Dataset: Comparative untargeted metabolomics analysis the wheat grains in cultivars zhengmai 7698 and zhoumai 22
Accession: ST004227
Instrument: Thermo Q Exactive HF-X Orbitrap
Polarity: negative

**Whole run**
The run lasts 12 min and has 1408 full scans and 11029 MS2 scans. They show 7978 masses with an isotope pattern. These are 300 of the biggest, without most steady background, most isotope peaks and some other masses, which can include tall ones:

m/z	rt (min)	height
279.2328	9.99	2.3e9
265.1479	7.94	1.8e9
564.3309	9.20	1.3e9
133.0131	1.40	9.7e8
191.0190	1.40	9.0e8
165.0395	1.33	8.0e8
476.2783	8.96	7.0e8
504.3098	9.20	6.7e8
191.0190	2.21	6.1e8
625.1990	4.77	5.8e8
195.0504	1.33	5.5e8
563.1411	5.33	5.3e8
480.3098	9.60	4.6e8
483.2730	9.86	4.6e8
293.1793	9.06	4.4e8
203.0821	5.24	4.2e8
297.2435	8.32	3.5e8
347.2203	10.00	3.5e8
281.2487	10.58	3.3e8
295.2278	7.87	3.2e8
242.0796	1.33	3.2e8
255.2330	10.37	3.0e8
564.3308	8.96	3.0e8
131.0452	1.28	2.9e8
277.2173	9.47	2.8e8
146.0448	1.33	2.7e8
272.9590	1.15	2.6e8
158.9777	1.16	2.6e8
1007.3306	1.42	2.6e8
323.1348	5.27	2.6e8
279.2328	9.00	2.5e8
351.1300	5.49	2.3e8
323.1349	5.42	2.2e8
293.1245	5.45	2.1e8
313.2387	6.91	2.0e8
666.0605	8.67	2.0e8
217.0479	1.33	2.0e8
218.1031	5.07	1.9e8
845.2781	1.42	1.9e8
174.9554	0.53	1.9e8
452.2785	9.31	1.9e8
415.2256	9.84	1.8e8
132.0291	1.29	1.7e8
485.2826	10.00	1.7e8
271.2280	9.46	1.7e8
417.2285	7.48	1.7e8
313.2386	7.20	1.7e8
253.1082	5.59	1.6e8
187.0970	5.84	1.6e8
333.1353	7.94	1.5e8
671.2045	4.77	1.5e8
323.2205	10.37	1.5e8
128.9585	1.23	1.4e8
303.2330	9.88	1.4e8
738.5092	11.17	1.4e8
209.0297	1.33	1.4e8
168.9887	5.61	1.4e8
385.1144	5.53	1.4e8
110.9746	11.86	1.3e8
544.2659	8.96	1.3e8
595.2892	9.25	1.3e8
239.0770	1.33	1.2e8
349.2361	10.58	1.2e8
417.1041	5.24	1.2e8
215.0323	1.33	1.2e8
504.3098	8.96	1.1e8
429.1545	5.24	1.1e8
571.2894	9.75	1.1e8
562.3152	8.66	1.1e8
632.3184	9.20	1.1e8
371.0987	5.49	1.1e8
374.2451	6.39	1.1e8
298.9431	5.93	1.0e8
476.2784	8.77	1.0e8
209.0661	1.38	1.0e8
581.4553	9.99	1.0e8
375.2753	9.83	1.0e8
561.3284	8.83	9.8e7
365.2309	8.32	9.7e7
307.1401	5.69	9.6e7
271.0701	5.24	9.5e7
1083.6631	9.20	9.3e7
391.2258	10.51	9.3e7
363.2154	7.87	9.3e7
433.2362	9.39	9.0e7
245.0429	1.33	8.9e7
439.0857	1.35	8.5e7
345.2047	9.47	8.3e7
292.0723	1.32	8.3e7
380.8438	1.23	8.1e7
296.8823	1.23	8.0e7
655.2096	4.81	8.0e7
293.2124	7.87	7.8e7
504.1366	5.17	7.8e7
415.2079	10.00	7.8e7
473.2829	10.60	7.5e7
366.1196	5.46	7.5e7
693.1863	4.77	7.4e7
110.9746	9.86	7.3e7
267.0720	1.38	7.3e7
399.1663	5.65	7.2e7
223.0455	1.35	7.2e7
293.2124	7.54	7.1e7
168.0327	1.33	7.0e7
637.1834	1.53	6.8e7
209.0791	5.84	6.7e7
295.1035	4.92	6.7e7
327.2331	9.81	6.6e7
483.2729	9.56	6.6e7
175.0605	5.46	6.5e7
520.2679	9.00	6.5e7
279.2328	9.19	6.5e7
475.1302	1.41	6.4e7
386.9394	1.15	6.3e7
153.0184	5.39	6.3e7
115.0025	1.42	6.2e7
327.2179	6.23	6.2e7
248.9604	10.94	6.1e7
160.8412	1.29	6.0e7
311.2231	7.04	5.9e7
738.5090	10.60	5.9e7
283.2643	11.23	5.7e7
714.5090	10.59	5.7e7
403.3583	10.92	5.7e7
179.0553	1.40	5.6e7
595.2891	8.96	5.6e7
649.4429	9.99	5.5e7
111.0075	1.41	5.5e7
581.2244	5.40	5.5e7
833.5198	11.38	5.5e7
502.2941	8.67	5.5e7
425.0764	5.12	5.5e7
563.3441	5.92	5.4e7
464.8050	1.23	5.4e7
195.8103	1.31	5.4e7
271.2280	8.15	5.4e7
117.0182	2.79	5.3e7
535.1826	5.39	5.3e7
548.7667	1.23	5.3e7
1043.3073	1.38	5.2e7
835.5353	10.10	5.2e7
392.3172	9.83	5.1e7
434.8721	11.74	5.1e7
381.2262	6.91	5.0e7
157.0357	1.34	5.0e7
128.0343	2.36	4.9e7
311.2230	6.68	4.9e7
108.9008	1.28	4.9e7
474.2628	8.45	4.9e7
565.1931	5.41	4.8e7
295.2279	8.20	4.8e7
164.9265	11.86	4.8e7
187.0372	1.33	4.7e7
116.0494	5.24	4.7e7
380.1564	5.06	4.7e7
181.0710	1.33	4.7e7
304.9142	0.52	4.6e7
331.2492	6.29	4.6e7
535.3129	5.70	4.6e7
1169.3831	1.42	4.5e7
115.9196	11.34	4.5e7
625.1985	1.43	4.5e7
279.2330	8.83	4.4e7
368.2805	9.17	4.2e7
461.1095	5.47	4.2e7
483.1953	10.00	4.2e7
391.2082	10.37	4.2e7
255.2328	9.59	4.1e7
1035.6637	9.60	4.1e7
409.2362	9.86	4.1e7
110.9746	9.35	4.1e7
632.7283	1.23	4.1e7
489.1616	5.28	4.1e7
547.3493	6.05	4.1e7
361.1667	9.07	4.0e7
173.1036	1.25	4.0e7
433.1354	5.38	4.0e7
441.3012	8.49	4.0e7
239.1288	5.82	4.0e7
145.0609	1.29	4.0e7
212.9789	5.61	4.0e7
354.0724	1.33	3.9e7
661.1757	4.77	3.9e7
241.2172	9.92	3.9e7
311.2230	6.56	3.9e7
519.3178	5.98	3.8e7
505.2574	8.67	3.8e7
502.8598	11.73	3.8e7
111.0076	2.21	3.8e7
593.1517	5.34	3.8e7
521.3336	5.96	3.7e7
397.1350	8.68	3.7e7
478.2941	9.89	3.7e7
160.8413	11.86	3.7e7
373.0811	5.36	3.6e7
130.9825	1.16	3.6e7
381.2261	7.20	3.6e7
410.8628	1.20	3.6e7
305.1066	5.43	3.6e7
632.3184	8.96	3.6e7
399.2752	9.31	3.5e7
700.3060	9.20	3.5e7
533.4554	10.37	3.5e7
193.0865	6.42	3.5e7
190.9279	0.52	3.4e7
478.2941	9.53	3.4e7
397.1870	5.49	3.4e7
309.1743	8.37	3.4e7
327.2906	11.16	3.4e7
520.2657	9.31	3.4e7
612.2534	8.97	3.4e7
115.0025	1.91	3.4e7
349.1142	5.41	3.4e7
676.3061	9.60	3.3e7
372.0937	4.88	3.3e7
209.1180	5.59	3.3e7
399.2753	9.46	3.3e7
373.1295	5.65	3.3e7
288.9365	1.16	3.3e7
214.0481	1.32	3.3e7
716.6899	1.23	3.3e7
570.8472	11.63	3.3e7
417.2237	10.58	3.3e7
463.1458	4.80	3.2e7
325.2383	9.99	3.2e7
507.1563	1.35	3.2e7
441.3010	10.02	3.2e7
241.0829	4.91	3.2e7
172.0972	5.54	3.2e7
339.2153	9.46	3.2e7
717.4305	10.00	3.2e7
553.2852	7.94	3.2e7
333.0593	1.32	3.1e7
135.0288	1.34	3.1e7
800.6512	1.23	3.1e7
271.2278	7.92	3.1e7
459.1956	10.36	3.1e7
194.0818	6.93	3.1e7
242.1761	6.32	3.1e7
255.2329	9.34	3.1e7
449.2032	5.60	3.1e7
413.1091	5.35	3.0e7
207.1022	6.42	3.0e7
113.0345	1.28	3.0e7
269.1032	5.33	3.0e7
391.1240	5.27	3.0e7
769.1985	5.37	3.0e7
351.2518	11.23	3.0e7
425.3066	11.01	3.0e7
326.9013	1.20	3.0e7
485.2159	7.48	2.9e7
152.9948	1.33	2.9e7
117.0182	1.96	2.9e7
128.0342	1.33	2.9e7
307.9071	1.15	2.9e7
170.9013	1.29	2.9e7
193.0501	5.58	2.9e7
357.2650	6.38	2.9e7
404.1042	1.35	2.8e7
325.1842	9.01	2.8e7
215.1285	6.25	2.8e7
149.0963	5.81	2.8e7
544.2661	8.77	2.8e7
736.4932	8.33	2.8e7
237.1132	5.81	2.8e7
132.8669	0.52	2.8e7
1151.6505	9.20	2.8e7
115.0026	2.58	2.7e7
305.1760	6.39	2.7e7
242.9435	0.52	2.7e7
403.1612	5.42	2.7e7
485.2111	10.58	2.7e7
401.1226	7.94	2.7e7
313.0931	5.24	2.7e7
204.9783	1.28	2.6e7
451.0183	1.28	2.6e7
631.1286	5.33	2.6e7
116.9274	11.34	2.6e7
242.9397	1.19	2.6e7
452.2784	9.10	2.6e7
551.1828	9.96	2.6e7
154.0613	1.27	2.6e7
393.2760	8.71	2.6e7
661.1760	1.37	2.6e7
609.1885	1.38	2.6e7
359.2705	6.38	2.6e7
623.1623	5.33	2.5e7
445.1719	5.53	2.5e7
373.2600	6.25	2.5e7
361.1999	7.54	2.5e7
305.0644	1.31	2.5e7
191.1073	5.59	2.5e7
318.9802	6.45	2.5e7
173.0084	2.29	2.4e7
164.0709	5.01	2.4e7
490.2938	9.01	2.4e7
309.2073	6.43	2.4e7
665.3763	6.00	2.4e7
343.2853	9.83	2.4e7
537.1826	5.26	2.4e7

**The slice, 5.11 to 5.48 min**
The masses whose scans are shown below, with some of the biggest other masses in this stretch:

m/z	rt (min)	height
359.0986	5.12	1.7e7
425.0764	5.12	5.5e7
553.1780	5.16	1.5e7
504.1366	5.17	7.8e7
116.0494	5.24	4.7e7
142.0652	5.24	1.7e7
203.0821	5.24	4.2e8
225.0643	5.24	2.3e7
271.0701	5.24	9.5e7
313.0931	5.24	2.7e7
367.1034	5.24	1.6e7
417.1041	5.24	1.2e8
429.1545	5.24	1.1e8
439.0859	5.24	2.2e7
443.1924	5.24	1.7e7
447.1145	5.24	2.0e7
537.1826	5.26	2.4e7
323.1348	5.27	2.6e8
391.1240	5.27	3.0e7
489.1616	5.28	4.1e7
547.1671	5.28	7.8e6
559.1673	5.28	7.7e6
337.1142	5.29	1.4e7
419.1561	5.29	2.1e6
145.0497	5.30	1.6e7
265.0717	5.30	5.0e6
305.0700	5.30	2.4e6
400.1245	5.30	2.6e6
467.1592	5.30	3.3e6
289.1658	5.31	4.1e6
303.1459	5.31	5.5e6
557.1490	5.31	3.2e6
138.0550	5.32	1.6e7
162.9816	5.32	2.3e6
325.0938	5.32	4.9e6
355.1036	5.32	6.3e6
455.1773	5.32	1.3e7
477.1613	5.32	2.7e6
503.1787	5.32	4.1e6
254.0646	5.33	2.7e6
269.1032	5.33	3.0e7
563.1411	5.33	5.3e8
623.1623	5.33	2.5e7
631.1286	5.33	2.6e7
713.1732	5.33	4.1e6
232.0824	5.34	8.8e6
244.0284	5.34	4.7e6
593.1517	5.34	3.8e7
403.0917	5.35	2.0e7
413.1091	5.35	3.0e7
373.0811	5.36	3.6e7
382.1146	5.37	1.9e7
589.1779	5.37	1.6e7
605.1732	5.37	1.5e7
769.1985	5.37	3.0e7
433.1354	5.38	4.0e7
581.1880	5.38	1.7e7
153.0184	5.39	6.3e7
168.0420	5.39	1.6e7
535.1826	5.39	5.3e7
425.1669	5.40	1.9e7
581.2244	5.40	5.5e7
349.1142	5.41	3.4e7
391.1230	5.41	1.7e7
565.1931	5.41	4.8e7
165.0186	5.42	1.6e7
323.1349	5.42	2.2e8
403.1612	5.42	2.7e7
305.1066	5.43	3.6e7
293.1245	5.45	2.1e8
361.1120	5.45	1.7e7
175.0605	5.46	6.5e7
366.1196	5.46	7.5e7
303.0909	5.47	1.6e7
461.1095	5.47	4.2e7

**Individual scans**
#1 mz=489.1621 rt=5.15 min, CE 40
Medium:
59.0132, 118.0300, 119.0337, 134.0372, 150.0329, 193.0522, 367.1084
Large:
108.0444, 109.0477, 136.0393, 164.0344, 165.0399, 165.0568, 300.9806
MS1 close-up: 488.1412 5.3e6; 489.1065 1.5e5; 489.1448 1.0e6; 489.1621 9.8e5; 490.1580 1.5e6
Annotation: Ion formula C21H29O13-; adduct and structure open. This scan alone may not settle the call. The spectrum may be mixed.

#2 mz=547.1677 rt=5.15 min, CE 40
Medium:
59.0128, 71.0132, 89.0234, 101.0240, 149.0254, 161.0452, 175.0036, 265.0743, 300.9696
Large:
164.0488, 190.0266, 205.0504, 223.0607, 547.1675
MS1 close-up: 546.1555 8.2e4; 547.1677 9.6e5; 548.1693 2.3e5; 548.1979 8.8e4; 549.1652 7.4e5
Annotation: Losses from the precursor: C12H20O10 to 223.0607. Formula: undetermined. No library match.

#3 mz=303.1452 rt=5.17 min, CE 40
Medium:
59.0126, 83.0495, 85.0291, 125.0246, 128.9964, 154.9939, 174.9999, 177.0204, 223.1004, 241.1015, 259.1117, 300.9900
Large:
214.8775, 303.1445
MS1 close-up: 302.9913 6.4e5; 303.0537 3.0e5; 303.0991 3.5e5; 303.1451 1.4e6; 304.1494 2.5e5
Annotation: Ion formula probably C15H19N4O3-. This scan alone may not settle the call. The spectrum may be mixed.

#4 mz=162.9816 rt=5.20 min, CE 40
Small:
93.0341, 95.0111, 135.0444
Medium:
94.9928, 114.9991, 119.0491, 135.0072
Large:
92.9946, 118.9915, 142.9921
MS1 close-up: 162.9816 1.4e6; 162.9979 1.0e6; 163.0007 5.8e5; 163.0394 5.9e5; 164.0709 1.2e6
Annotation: Losses from the precursor: CO2 to 118.9915. Formula: undetermined. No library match. The spectrum may be mixed.

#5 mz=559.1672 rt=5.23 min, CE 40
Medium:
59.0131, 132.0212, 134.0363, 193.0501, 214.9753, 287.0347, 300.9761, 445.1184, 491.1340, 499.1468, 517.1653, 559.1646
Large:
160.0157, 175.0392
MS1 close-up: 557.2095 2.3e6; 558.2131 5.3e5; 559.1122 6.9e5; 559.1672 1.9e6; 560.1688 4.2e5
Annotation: Ion formula C24H31O15-; adduct and structure open. Likely class: Cinnamic acids and derivatives.
Peak assignments: m/z 59.0131 C2H3O2-; m/z 134.0363 C8H6O2-•; m/z 175.0392 C10H7O3-; m/z 193.0501 C10H9O4-; m/z 559.1646 C24H31O15- (precursor)

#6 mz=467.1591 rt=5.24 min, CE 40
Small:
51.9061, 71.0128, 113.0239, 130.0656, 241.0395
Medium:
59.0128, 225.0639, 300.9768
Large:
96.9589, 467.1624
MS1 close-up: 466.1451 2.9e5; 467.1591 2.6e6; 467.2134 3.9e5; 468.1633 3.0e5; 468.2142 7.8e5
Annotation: Formula: undetermined. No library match.

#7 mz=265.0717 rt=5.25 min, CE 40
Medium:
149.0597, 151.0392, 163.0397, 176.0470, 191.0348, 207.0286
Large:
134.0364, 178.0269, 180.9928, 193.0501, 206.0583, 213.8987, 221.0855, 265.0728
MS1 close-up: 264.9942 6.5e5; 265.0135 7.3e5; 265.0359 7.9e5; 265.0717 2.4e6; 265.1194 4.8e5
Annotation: Formula: undetermined. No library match. The spectrum may be mixed.

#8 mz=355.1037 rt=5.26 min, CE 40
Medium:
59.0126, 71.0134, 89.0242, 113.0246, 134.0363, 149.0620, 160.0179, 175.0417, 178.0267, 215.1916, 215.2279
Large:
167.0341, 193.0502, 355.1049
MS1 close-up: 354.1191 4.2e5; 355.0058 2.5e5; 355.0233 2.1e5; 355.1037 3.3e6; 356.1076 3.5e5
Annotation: Losses from the precursor: C6H10O5 to 193.0502. Formula: undetermined. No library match.

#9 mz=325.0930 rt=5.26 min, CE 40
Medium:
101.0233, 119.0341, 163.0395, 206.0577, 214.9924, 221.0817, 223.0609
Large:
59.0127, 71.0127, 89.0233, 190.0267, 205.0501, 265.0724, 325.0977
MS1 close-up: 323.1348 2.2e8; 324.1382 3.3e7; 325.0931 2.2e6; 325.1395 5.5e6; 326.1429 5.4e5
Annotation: Ion formula C15H17O8-; adduct and structure open. Another ion of the same compound would help confirm this.
Peak assignments: m/z 59.0127 C2H3O2-; m/z 71.0127 C3H3O2-; m/z 89.0233 C3H5O3-; m/z 101.0233 C4H5O3-; m/z 119.0341 C4H7O4-; m/z 163.0395 C9H7O3-; m/z 190.0267 C10H6O4-•; m/z 205.0501 C11H9O4-; m/z 206.0577 C11H10O4-•

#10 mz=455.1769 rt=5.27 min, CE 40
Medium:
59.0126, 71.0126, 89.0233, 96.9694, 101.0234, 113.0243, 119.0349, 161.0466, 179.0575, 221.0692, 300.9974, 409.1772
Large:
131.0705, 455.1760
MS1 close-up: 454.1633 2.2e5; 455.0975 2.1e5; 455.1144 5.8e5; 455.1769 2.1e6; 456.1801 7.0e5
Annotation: Ion formula C18H31O13-; adduct and structure open.
Peak assignments: m/z 59.0126 C2H3O2-; m/z 71.0126 C3H3O2-; m/z 89.0233 C3H5O3-; m/z 101.0234 C4H5O3-; m/z 113.0243 C5H5O3-; m/z 119.0349 C4H7O4-; m/z 131.0705 C6H11O3-; m/z 455.1760 C18H31O13- (precursor)

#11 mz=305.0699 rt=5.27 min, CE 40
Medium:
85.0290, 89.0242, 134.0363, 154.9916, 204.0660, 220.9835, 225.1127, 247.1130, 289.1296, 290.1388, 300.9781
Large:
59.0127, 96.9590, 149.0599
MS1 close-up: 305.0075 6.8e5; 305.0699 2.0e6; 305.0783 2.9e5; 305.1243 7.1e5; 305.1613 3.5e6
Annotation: Formula: undetermined. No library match. The spectrum may be mixed.

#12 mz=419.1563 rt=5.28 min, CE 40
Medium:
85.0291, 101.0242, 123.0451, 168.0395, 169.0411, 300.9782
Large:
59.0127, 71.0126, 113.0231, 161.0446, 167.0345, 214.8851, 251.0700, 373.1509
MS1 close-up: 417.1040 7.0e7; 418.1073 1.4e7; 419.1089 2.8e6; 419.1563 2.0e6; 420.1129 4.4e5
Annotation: Ion formula C18H27O11-; adduct and structure open. The spectrum may be mixed.

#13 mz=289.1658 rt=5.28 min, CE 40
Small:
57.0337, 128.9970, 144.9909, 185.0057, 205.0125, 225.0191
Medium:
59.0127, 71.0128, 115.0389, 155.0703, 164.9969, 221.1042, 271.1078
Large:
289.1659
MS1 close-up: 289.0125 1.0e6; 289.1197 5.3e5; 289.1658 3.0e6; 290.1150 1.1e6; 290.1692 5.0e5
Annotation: Formula: undetermined. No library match. The spectrum may be mixed.

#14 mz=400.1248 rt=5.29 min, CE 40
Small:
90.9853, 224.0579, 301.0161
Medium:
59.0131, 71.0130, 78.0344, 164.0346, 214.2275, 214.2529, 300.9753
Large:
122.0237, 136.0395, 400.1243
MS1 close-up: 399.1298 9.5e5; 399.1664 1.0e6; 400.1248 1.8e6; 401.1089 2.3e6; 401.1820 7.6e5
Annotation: Ion formula probably C17H22NO10-.
Peak assignments: m/z 59.0131 C2H3O2-; m/z 71.0130 C3H3O2-; m/z 78.0344 C5H4N-; m/z 122.0237 C6H4NO2-; m/z 136.0395 C7H6NO2-; m/z 164.0346 C8H6NO3-; m/z 400.1243 C17H22NO10- (precursor)

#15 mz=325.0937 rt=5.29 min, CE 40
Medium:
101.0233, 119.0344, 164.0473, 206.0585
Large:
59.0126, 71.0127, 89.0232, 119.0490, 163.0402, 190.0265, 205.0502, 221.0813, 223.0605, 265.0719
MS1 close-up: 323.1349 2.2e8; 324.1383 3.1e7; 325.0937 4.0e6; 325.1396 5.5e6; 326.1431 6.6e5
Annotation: Losses from the precursor: C6H10O5 to 163.0402. Formula: undetermined. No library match. The spectrum may be mixed.

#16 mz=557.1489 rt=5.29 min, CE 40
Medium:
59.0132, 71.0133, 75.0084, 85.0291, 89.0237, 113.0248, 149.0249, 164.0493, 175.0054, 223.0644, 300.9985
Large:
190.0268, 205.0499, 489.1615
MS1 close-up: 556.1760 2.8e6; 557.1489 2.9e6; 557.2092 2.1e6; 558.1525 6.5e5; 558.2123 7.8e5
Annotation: Ion formula probably C22H30NaO15-. Another ion of the same compound would help confirm this.

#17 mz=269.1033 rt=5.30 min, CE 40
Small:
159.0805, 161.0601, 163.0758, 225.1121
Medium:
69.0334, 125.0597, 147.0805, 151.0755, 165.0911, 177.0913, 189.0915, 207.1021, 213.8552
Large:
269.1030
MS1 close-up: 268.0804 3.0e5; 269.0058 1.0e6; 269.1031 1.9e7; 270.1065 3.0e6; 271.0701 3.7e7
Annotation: Losses from the precursor: CO2 to 225.1121. Formula: undetermined. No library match.

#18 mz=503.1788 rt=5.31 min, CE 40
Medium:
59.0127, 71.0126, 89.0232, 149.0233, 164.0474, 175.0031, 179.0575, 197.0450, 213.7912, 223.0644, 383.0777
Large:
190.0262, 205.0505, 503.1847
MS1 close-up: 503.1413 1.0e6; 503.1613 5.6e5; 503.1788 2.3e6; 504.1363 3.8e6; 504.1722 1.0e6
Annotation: Formula: undetermined. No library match.

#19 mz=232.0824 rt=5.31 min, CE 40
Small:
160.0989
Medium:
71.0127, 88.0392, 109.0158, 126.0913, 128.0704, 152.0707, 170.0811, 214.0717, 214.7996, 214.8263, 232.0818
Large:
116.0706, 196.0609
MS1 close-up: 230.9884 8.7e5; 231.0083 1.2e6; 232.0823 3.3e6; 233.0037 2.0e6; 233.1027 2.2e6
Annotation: Likely CC(C)C(NC(=O)C(O)CC(=O)O)C(=O)O (C9H15NO6, [M-H]-). Likely class: Carboxylic acids and derivatives.
Peak assignments: m/z 71.0127 C3H3O2-; m/z 88.0392 C3H6NO2-; m/z 109.0158 C5H3NO2-•; m/z 116.0706 C5H10NO2- (*NC(C(=O)O)C(C)C); m/z 126.0913 C7H12NO-; m/z 128.0704 C6H10NO2-; m/z 152.0707 C8H10NO2- (loss of CH4O4); m/z 170.0811 C8H12NO3- (loss of CH2O3); m/z 196.0609 C9H10NO4- (loss of 2 H2O); m/z 232.0818 C9H14NO6- (precursor)
Structure candidates for C9H15NO6 [M-H]-, most likely first: 0.74 CC(C)C(NC(=O)C(O)CC(=O)O)C(=O)O; 0.26 none of these

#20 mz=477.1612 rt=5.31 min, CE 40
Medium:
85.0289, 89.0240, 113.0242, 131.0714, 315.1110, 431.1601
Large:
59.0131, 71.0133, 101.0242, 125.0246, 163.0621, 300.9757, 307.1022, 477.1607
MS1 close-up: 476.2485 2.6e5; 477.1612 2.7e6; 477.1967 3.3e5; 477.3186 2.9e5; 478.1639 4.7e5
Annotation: Ion formula C20H29O13-; adduct and structure open.
Peak assignments: m/z 59.0131 C2H3O2-; m/z 71.0133 C3H3O2-; m/z 85.0289 C4H5O2-; m/z 89.0240 C3H5O3-; m/z 101.0242 C4H5O3-; m/z 113.0242 C5H5O3-; m/z 131.0714 C6H11O3-; m/z 307.1022 C12H19O9-; m/z 477.1607 C20H29O13- (precursor)

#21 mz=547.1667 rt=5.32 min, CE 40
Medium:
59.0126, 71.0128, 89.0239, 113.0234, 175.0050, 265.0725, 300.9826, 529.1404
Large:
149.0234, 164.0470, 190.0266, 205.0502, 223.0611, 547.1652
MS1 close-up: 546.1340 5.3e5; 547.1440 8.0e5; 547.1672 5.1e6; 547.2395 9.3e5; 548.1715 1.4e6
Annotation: Ion formula C23H31O15-; adduct and structure open.
Peak assignments: m/z 59.0126 C2H3O2-; m/z 71.0128 C3H3O2-; m/z 89.0239 C3H5O3-; m/z 113.0234 C5H5O3-; m/z 149.0234 C8H5O3-; m/z 164.0470 C9H8O3-•; m/z 190.0266 C10H6O4-•; m/z 547.1652 C23H31O15- (precursor)

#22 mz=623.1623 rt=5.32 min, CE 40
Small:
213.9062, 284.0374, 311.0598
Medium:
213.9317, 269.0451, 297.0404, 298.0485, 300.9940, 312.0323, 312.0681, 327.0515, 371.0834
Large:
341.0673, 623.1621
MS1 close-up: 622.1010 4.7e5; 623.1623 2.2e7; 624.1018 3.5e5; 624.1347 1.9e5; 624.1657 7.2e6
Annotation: Tentative formulas, best first: C20H37N2O16P2-, score 0.27. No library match.

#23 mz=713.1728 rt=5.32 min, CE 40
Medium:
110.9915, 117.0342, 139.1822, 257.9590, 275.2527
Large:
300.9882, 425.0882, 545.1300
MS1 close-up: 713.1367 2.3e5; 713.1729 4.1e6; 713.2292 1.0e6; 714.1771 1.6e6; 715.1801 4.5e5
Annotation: Tentative formulas, best first: C42H28F3N2O4S-, score 0.26. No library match.

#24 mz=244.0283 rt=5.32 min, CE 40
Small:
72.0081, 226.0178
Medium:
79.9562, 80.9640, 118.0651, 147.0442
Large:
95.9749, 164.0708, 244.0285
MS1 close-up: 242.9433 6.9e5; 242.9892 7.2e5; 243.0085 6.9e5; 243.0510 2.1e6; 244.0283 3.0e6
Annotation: Losses from the precursor: SO3 to 164.0708. Tentative formulas, best first: C9H10NO5S-, score 0.93. The first would be C9H11NO5S as [M-H]-. Assuming C9H10NO5S-: assigned ions: 164.0708 C9H10NO2-, 147.0442 C9H7O2-, 118.0651 C8H8N-, 80.9640 HO3S-, 72.0081 C2H2NO2-. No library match.

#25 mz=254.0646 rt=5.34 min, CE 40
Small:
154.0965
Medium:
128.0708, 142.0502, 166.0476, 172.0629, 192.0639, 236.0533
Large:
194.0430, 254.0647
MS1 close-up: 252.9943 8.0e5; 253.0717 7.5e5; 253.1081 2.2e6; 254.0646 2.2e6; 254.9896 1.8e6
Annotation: Elutes with scan 19, and together they fit one molecule, C9H15NO6, as [M-H]- there and [M+Na-2H]- here. Without that clue: Losses from the precursor: H2O to 236.0533, C2H4O2 to 194.0430. Formula: undetermined. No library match.

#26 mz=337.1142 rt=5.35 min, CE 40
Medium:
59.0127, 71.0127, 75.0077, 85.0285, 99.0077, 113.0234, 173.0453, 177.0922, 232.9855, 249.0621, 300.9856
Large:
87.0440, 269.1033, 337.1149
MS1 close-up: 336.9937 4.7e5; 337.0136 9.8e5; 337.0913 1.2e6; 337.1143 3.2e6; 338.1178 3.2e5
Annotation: Formula: undetermined. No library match. The spectrum may be mixed.

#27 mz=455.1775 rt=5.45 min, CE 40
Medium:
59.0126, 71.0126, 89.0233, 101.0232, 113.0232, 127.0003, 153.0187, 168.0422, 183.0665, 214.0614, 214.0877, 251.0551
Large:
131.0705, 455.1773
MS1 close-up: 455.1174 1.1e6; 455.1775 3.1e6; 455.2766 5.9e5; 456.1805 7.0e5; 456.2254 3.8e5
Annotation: Losses from the precursor: C12H20O10 to 131.0705. Formula: undetermined. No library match.

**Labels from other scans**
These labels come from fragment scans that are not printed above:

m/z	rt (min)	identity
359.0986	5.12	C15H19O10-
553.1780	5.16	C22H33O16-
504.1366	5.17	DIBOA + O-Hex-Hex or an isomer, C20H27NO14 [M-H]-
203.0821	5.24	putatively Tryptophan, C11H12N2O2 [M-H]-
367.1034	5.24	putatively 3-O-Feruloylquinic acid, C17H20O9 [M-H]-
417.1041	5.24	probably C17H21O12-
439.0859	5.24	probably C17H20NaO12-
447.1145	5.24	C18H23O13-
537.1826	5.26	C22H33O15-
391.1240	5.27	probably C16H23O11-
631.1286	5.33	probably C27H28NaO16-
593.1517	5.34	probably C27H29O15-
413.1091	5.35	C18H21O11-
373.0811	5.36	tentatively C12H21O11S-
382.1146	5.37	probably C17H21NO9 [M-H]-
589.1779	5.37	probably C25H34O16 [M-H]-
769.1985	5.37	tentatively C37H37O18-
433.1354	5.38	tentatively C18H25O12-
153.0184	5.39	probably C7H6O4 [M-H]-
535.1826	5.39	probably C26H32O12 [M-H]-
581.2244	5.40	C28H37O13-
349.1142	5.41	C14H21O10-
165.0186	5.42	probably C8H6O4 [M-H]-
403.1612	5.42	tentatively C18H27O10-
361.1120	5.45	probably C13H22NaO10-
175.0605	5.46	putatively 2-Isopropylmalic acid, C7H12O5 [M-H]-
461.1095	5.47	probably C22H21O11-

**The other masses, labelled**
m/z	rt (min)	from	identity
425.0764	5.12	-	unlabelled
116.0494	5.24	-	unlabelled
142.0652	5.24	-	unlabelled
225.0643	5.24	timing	probably [M+Na-2H]- of the molecule that gives 203.0821 (putatively Tryptophan)
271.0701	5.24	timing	probably [M-H+HCOONa]- of the molecule that gives 203.0821 (putatively Tryptophan)
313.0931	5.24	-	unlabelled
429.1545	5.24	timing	probably [2M+Na-2H]- of the molecule that gives 203.0821 (putatively Tryptophan)
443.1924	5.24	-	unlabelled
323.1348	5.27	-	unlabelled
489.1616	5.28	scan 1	probably C21H29O13- (the spectrum may be mixed)
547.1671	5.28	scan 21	C23H31O15-
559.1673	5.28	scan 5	C24H31O15-
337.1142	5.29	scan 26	unlabelled
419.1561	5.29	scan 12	probably C18H27O11- (the spectrum may be mixed)
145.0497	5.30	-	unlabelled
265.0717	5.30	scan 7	unlabelled
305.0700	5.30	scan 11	unlabelled
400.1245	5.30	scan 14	tentatively C17H22NO10-
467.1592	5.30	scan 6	unlabelled
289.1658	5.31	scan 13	unlabelled
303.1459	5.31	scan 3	tentatively C15H19N4O3- (the spectrum may be mixed)
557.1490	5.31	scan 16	tentatively C22H30NaO15-
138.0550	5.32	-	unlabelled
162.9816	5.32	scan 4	unlabelled
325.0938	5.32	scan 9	probably C15H17O8-
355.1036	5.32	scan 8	unlabelled
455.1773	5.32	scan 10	C18H31O13-
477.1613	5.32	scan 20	C20H29O13-
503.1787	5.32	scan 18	unlabelled
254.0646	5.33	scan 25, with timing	probably [M+Na-2H]- of the molecule that gives 232.0824 (likely CC(C)C(NC(=O)C(O)CC(=O)O)C(=O)O)
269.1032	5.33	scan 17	unlabelled
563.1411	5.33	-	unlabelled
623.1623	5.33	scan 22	unlabelled
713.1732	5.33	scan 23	unlabelled
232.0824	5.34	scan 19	likely CC(C)C(NC(=O)C(O)CC(=O)O)C(=O)O, C9H15NO6 [M-H]-
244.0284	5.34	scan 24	unlabelled
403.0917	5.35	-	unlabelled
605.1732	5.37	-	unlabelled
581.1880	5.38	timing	probably [M+HCOO]- of the molecule that gives 535.1826 (C26H32O12)
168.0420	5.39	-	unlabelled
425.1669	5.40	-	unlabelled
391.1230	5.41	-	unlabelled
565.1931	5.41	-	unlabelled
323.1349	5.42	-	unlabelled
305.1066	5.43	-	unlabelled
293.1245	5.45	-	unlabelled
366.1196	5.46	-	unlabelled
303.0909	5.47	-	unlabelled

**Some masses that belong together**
- At 5.24 min, 4 masses probably come from one molecule, putatively Tryptophan (C11H12N2O2): 203.0821 [M-H]-, 225.0643 [M+Na-2H]-, 271.0701 [M-H+HCOONa]- and 429.1545 [2M+Na-2H]-.
- At 5.34 min, 2 masses probably come from one molecule, likely CC(C)C(NC(=O)C(O)CC(=O)O)C(=O)O (C9H15NO6): 232.0824 [M-H]- and 254.0646 [M+Na-2H]-.
- At 5.39 min, 2 masses probably come from one molecule, C26H32O12: 535.1826 [M-H]- and 581.1880 [M+HCOO]-.